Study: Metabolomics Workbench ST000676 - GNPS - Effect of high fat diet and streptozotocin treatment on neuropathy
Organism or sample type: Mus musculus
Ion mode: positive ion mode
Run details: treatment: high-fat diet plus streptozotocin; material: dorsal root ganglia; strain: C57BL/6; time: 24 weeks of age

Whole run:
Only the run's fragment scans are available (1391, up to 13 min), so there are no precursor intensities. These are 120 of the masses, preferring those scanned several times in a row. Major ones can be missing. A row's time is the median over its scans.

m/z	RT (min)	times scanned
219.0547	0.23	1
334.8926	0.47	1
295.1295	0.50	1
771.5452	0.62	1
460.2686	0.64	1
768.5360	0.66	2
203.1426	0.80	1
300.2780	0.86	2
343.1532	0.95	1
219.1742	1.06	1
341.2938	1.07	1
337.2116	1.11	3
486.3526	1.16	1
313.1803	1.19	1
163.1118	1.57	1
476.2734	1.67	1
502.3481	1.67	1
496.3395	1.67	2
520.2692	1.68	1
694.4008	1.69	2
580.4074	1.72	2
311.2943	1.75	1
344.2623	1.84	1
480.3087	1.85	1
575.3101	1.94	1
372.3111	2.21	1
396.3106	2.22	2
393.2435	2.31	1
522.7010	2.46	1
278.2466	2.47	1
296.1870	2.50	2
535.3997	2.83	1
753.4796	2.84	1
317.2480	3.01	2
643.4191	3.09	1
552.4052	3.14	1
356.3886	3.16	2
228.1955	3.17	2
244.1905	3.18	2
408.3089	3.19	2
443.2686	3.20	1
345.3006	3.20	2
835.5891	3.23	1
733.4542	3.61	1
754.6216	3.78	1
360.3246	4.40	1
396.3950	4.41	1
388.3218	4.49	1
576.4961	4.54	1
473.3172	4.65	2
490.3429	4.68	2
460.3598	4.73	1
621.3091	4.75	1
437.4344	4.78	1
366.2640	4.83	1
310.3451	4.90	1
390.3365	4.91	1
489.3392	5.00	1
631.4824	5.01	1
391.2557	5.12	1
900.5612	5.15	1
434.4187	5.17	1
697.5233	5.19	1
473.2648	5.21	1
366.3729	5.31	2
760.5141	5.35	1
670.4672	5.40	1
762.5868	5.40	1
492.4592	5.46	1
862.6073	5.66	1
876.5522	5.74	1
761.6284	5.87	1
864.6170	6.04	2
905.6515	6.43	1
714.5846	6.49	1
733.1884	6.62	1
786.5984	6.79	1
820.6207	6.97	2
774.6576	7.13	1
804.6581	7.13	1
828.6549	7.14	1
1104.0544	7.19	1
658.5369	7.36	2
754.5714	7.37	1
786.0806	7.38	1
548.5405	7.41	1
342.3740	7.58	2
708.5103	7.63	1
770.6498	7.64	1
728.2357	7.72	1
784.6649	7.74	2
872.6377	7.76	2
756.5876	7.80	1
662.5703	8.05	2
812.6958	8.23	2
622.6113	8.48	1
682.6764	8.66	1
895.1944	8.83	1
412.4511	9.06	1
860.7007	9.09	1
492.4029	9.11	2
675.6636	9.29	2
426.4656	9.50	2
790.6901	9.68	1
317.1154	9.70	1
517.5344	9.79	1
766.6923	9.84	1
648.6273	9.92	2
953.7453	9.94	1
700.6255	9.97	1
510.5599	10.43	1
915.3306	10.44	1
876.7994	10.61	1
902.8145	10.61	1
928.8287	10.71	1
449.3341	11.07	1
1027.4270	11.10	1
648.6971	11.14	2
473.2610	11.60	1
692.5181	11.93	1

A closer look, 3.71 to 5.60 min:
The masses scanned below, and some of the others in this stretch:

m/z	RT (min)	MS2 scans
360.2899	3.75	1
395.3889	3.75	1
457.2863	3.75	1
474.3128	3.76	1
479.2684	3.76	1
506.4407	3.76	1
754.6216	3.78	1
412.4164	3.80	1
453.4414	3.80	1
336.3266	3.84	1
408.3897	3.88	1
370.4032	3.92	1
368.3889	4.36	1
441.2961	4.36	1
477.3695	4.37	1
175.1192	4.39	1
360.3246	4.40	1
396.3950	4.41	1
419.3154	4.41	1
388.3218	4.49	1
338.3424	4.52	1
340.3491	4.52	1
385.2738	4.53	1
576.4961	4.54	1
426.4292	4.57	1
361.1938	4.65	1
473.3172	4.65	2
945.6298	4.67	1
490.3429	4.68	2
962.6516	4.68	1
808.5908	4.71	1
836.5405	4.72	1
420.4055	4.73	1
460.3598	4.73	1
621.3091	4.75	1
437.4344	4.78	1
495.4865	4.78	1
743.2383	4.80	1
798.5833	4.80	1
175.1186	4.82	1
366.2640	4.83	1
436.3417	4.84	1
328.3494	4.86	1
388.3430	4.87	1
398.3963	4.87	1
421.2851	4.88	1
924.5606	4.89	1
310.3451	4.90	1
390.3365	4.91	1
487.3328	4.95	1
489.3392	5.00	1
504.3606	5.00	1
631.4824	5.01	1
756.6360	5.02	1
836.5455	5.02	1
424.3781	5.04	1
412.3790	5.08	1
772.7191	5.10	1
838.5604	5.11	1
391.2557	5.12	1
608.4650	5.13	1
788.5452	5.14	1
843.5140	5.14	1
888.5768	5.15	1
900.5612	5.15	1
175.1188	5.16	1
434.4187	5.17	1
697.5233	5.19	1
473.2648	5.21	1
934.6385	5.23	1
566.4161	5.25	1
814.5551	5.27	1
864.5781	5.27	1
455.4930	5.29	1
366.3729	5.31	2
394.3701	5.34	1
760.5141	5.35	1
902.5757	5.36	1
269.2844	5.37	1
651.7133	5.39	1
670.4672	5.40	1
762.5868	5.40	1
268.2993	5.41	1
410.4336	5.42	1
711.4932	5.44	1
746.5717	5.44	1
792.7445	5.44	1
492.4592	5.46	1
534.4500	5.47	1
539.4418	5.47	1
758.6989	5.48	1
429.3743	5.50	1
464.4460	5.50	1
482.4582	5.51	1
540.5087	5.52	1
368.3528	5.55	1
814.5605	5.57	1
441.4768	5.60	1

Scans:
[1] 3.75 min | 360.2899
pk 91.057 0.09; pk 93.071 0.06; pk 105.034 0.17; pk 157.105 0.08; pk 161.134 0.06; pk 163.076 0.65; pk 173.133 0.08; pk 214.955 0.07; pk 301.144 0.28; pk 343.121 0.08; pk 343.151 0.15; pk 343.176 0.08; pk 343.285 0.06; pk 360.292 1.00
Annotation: Peaks explained: 173.133 C13H17+, 163.076 C10H11O2+, 105.034 C7H5O+, 93.071 C7H9+. Ion formula probably C23H38NO2+. (p = 0.54)

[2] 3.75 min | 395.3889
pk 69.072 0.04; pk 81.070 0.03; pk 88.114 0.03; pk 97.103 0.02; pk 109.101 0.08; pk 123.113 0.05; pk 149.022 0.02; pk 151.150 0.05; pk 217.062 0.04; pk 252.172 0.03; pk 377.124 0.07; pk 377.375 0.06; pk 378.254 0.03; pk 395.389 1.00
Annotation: Fragment formulas: 377.375 C26H49O+, 109.101 C8H13+, 81.070 C6H9+. Likely formula C26H50O2 ([M+H]+, ion C26H51O2+).

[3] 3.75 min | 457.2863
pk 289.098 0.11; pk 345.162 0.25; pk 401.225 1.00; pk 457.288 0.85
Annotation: Neutral losses: C4H8 to 401.225. Fragments: 401.225 C24H34O3P+, 345.162 C20H26O3P+. Likely formula C28H41O3P ([M+H]+, ion C28H42O3P+). (p = 0.71).
Structure candidates for C28H41O3P [M+H]+, most likely first: 0.27 CC(C)(C)c1cc(C(C)(C)C)c2op(O)oc3c(C(C)(C)C)cc(C(C)(C)C)cc3c2c1; 0.73 other

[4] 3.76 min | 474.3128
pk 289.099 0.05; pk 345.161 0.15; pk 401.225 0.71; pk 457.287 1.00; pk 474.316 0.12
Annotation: Elutes with scan 3, and together they fit one molecule, C28H41O3P, as [M+H]+ there and [M+NH4]+ here. That would make the ion C28H45NO3P+.

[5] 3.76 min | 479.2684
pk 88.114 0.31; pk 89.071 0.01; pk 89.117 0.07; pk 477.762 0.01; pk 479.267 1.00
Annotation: Appears at about the same time as scan 3, and the two masses fit one molecule, C28H41O3P, as [M+H]+ there and [M+Na]+ here. So this ion is probably C28H41NaO3P+.

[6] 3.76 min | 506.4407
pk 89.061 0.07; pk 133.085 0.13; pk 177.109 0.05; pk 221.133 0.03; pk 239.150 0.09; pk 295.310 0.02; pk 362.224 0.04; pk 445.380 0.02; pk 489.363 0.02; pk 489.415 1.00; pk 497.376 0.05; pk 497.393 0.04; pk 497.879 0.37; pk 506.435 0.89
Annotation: Neutral losses: NH3 to 489.415. Fragments with one fitting formula: 89.061 C4H9O2+. No confident formula. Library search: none.

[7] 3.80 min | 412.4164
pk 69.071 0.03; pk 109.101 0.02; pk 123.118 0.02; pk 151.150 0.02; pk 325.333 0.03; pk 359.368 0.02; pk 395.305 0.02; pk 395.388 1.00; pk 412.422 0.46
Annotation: Elutes with scan 2, and the two masses fit one molecule, C26H50O2, as [M+H]+ there and [M+NH4]+ here. That would make the ion C26H54NO2+.

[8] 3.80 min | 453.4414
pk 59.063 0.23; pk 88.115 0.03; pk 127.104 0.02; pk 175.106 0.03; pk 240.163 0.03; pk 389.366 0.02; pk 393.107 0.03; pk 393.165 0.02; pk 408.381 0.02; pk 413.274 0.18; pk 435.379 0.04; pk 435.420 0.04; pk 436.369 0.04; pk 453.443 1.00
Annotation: Ion formula C28H57N2O2+; adduct and structure open. Another ion of the same compound would help confirm this.

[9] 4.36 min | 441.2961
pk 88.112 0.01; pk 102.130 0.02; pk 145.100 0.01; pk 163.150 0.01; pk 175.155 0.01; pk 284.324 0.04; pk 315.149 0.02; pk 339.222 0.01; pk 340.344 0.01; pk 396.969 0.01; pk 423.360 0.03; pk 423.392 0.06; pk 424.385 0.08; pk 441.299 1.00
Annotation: Ion formula C26H42NaO4+; adduct and structure open. Another ion of the same compound would help confirm this.

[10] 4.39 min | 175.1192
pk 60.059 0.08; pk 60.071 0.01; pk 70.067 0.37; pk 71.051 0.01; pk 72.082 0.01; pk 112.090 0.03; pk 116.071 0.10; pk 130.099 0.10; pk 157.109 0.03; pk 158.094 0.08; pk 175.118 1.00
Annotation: Neutral losses: H2O (water) to 157.109. C6H14N4O2, seen as [M+H]+. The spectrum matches Arginine, NC(CCCNC(=N)N)C(=O)O (MSI level 2). (Organic acids and derivatives > Carboxylic acids and derivatives)

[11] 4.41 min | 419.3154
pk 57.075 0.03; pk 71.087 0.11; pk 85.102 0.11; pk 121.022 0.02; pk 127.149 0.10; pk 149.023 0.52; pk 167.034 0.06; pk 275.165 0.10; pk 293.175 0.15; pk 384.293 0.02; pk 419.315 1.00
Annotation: Assigned product ions: 293.175 C17H25O4+, 149.023 C8H5O3+. [M+H]+ of C26H42O4; probably Diisononyl phthalate, CC(C)CCCCCCOC(=O)c1ccccc1C(=O)OCCCCCCC(C)C or a near isomer. (p = 0.76) Likely class: Benzene and substituted derivatives.

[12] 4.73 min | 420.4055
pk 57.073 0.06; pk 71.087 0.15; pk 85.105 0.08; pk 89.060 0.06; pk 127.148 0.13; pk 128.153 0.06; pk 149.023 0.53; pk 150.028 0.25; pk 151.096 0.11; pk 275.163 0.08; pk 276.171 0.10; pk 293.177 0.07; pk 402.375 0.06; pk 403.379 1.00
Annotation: Assigned product ions: 403.379 C24H51O4+, 127.148 C9H19+. Likely formula C24H50O4 ([M+NH4]+, ion C24H54NO4+). (p = 0.96)

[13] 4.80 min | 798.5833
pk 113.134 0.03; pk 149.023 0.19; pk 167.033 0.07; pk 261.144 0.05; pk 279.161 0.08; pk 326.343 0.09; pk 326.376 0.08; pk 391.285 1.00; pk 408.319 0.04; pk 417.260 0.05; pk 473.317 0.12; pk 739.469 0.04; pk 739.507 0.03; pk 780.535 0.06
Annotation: Ion formula probably C48H80NO8+. Another ion of the same compound would help confirm this. (p = 0.65)

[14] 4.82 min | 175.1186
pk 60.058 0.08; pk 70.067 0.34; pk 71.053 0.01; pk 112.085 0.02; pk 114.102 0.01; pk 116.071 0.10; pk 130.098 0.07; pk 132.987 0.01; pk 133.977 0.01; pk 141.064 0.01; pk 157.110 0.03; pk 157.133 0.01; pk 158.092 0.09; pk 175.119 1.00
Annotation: Neutral formula C6H14N4O2 ([M+H]+); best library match Arginine, SMILES N=C(N)NCCCC(N)C(=O)O. Class: Organic acids and derivatives / Carboxylic acids and derivatives.

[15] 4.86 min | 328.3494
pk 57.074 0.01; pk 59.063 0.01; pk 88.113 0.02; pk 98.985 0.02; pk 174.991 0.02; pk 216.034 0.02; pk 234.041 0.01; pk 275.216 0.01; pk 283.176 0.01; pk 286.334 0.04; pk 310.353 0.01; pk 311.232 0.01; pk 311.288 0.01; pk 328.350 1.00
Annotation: Fragments with one fitting formula: 88.113 C5H14N+. No confident formula. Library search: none.

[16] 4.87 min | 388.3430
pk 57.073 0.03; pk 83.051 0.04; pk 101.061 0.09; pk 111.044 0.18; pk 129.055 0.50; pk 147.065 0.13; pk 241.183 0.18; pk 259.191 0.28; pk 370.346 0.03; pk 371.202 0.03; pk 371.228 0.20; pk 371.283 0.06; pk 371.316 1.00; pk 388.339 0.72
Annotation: Neutral losses: NH3 to 371.316. Fragments with one fitting formula: 101.061 C5H9O2+. Ranked ion formulas (unconfirmed): C22H46NO4+, score 0.79. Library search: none.

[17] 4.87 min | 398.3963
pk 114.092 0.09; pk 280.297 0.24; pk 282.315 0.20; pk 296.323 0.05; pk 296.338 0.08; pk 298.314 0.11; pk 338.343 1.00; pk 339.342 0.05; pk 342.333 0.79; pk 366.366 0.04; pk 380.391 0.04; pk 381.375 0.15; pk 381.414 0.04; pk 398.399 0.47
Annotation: Neutral losses: C4H8 to 342.333. Ion formula probably C25H52NO2+. This scan alone may not settle the call. (p = 0.72)

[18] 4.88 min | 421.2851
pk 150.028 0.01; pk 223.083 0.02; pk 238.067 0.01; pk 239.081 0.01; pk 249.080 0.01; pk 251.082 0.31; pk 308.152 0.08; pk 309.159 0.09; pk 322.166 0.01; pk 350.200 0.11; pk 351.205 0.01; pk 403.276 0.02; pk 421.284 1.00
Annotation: Peaks explained: 403.276 C27H35N2O+, 309.159 C19H21N2O2+, 251.082 C15H11N2O2+. Likely formula C27H36N2O2 ([M+H]+, ion C27H37N2O2+). (p = 0.98). Likely class: Anthracenes.
Structure candidates for C27H36N2O2 [M+H]+, most likely first: 0.14 CCCCCCCCNc1ccc(NCCCCC)c2c1C(=O)c1ccccc1C2=O (in silico); 0.06 1-(2-ethylhexylamino)-4-(pentylamino)anthracene-9,10-dione, CCCCCNc1ccc(NCC(CC)CCCC)c2c1C(=O)c1ccccc1C2=O; 0.04 CCCCC(CC)CNc1ccc(NCCC(C)C)c2c1C(=O)c1ccccc1C2=O; 0.76 other

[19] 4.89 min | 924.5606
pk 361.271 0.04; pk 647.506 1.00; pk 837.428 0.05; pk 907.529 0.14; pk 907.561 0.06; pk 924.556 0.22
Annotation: PI 40:8, C49H79O13P, [M+NH4]+; phosphatidylinositol by its class-specific fragments.

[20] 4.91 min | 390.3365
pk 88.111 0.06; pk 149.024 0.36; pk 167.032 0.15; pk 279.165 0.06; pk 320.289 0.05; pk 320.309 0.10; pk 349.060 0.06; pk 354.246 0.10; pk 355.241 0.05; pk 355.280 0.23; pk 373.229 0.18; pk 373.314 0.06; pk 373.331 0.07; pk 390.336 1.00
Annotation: Ion formula probably C25H44NO2+. This scan alone may not settle the call.

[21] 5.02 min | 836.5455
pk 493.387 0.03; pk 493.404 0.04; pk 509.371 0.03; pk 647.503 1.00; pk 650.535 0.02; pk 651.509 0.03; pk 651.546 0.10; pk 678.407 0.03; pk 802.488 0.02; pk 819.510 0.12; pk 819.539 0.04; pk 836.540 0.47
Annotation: Level 3: PG 40:8 | C46H75O10P | [M+NH4]+.

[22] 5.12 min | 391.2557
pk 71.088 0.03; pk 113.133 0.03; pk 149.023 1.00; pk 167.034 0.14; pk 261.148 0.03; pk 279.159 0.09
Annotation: Ranked ion formulas (unconfirmed): C22H35N2O4+, score 0.14. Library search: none.

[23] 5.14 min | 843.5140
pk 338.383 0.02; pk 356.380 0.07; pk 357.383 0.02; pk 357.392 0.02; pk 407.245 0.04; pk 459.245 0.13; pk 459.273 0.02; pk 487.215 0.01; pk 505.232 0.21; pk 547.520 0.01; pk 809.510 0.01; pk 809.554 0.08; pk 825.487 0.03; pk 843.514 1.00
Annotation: Ion formula probably C46H77NaO10P+.

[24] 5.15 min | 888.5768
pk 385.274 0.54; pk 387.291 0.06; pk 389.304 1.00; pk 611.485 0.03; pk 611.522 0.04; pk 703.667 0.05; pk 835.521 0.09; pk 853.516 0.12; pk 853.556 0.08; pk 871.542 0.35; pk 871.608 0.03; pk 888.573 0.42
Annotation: Fragment formulas: 389.304 C25H41O3+, 387.291 C25H39O3+. Ion formula C50H83NO10P+; adduct and structure open. (p = 0.95) Likely class: Glycerophospholipids.

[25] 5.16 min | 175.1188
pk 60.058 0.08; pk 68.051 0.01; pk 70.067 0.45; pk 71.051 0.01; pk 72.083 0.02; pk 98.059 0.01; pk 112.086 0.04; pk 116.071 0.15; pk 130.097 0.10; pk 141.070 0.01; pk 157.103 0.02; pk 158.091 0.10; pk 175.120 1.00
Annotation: Fragment formulas: 130.097 C5H12N3O+, 116.071 C5H10NO2+, 112.086 C5H10N3+. [M+H]+ of Arginine (C6H14N4O2); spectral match. N=C(N)NCCCC(N)C(=O)O. Belongs to Organic acids and derivatives / Carboxylic acids and derivatives.

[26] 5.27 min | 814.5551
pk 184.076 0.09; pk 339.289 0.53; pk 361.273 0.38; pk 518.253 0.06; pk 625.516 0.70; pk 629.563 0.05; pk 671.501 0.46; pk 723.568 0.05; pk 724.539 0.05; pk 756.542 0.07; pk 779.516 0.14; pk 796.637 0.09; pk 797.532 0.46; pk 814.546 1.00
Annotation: Fragments: 797.532 C44H78O10P+, 671.501 C38H72O7P+, 339.289 C21H39O3+. Formula only (level 4): ion C44H81NO10P+; adduct uncertain.

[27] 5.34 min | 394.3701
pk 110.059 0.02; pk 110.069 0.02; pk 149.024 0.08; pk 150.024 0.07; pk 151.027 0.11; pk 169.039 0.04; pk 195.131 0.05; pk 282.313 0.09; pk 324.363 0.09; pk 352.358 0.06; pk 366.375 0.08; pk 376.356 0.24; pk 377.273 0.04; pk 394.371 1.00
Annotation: Neutral losses: CO to 366.375. No confident formula. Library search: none.

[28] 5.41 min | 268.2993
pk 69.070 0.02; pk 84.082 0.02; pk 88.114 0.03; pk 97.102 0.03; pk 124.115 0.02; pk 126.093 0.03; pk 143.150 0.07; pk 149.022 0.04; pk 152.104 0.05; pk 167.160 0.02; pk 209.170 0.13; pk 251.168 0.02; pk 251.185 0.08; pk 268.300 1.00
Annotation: Ion formula probably C18H38N+. The call may need more than this one scan.

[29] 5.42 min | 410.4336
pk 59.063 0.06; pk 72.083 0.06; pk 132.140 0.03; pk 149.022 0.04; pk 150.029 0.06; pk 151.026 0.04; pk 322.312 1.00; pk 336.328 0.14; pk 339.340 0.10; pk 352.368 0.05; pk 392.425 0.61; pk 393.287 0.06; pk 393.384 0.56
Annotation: Neutral losses: H2O to 392.425. Ion formula probably C27H56NO+. This scan alone may not settle the call.

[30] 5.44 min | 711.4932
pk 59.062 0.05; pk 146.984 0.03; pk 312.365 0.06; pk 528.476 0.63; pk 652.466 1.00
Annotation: Ion formula probably C42H67N2O7+. Another ion of the same compound would help confirm this. (p = 0.83)

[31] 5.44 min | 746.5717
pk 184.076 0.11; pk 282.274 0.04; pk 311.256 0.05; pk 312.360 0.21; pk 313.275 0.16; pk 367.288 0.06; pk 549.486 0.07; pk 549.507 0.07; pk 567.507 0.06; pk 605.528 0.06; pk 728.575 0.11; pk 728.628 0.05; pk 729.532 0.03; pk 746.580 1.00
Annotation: Peaks explained: 549.507 C39H65O+, 313.275 C19H37O3+, 184.076 C12H10NO+. Precursor ion composition C41H80NO10+; no structure assigned.

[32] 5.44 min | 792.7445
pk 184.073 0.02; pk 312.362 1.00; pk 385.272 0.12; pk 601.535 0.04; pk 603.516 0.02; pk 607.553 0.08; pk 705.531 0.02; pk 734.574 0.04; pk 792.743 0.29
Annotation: Ion formula probably C50H98NO5+. This scan alone may not settle the call. (p = 0.72)

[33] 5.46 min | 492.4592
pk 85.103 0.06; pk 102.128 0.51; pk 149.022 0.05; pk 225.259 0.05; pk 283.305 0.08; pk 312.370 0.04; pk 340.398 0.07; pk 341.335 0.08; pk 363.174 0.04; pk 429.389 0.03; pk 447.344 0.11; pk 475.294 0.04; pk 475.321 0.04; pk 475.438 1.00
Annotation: Assigned product ions: 475.438 C28H59O5+, 225.259 C16H33+. Ion formula probably C28H62NO5+. (p = 0.54)

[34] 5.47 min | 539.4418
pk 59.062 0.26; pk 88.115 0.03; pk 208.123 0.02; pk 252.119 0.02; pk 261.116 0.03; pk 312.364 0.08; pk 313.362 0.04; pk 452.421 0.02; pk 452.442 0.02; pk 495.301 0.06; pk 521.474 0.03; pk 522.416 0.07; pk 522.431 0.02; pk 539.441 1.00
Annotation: Neutral losses: NH3 to 522.416. Ion formula C31H59N2O5+; adduct and structure open. Another ion of the same compound would help confirm this.

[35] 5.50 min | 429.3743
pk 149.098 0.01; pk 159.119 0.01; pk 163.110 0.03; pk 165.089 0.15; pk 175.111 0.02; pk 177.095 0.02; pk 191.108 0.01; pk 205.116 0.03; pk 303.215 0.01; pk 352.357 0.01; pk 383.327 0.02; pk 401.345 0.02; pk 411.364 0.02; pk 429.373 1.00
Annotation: Neutral losses: H2O to 411.364, C2H4 to 401.345. Ion formula C29H49O2+; adduct and structure open. This scan alone may not settle the call.

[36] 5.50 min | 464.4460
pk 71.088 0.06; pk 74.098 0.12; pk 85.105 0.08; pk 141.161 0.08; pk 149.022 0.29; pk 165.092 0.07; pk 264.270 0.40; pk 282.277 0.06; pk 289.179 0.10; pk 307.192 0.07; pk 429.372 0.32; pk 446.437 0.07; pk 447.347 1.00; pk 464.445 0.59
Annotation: Ion formula C30H58NO2+; adduct and structure open. Another ion of the same compound would help confirm this. Much of the strong signal is not assigned to this ion.

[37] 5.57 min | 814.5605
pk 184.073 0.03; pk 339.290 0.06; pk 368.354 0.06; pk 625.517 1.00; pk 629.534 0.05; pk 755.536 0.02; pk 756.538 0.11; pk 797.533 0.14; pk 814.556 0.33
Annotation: Peaks explained: 797.533 C44H78O10P+, 629.534 C37H73O7+, 368.354 C23H46NO2+, 339.290 C21H39O3+. Lipid: PG 38:5 (C44H77O10P, [M+NH4]+). Only the total of carbons and double bonds is known.

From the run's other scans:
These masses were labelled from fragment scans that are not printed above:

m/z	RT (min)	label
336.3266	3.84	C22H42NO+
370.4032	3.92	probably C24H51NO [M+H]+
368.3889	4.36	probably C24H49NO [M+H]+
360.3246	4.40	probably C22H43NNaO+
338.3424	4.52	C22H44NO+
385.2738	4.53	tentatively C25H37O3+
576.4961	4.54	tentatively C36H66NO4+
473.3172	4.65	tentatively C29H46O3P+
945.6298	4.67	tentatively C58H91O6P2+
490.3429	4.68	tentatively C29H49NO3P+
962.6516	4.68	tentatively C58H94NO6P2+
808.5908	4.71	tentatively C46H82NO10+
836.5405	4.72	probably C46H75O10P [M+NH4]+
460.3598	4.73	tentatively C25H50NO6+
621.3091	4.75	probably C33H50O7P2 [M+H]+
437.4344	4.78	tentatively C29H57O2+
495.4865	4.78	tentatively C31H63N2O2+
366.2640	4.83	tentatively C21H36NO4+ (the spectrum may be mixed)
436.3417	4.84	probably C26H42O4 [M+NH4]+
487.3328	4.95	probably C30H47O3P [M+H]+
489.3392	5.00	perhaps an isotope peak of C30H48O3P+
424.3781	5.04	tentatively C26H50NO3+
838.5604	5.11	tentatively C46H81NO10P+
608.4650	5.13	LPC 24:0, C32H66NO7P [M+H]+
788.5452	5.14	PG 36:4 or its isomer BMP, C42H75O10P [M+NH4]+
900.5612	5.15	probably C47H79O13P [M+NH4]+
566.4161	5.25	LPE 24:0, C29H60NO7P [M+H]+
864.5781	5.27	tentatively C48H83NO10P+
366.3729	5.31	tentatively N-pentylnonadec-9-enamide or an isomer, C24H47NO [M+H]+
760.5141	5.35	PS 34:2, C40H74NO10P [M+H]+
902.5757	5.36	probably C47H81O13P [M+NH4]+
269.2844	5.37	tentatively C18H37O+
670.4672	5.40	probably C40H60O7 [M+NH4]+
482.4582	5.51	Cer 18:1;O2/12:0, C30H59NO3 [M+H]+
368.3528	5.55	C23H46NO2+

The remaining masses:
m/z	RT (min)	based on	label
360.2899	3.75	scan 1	tentatively C23H38NO2+
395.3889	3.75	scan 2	probably C26H50O2 [M+H]+
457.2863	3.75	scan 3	probably C28H41O3P [M+H]+
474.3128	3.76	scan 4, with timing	probably [M+NH4]+ of the molecule that gives 457.2863 (C28H41O3P)
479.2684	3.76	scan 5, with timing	probably [M+Na]+ of the molecule that gives 457.2863 (C28H41O3P)
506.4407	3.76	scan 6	not assigned
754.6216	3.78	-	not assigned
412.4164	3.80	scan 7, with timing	probably [M+NH4]+ of the molecule that gives 395.3889 (C26H50O2)
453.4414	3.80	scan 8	probably C28H57N2O2+
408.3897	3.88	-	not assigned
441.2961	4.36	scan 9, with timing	probably [M+Na]+ of the molecule that gives 419.3154 (likely Diisononyl phthalate or an isomer), usually a lab contaminant
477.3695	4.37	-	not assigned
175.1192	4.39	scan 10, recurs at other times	putatively Arginine, C6H14N4O2 [M+H]+ (perhaps background, or a peak's tail)
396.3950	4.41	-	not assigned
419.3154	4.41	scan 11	likely Diisononyl phthalate or an isomer, C26H42O4 [M+H]+, usually a lab contaminant
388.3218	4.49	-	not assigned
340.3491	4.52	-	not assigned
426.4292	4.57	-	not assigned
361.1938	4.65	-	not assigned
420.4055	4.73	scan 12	probably C24H50O4 [M+NH4]+
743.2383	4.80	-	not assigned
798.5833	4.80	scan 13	tentatively C48H80NO8+
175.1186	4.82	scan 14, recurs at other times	putatively Arginine, C6H14N4O2 [M+H]+ (perhaps background, or a peak's tail)
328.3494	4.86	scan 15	not assigned
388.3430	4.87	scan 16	not assigned
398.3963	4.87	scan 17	tentatively C25H52NO2+
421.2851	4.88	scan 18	probably C27H36N2O2 [M+H]+
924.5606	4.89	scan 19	PI 40:8, C49H79O13P [M+NH4]+
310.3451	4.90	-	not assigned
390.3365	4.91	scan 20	tentatively C25H44NO2+
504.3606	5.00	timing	probably [M+NH4]+ of the molecule that gives 487.3328 (C30H47O3P)
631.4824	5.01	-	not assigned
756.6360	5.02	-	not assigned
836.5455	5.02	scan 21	PG 40:8 or its isomer BMP, C46H75O10P [M+NH4]+
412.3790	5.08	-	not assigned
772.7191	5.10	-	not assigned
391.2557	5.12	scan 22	not assigned
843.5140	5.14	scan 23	tentatively C46H77NaO10P+
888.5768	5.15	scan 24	C50H83NO10P+
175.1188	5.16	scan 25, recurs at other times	putatively Arginine, C6H14N4O2 [M+H]+ (perhaps background, or a peak's tail)
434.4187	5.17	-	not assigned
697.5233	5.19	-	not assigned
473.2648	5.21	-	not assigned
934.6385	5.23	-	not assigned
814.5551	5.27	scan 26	C44H81NO10P+
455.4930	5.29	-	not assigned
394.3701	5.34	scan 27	not assigned
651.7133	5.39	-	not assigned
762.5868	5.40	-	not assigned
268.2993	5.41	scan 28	tentatively C18H38N+
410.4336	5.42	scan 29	tentatively C27H56NO+
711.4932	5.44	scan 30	tentatively C42H67N2O7+
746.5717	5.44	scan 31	C41H80NO10+
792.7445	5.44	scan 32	tentatively C50H98NO5+
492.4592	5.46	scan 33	tentatively C28H62NO5+
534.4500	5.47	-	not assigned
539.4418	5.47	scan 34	probably C31H59N2O5+
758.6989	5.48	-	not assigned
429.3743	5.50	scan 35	probably C29H49O2+
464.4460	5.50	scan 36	probably C30H58NO2+ (the spectrum may be mixed)
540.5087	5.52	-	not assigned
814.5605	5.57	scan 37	PG 38:5 or its isomer BMP, C44H77O10P [M+NH4]+
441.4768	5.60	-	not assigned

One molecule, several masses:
- At 3.75 min, 2 masses probably come from one molecule, C26H50O2: 395.3889 [M+H]+ and 412.4164 [M+NH4]+.
- At 3.75 min, 3 masses probably come from one molecule, C28H41O3P: 457.2863 [M+H]+, 479.2684 [M+Na]+ and 474.3128 [M+NH4]+.
- At 4.41 min, 2 masses probably come from one molecule, likely Diisononyl phthalate or an isomer (C26H42O4), usually a lab contaminant: 419.3154 [M+H]+ and 441.2961 [M+Na]+.
- At 4.95 min, 2 masses probably come from one molecule, C30H47O3P: 487.3328 [M+H]+ and 504.3606 [M+NH4]+.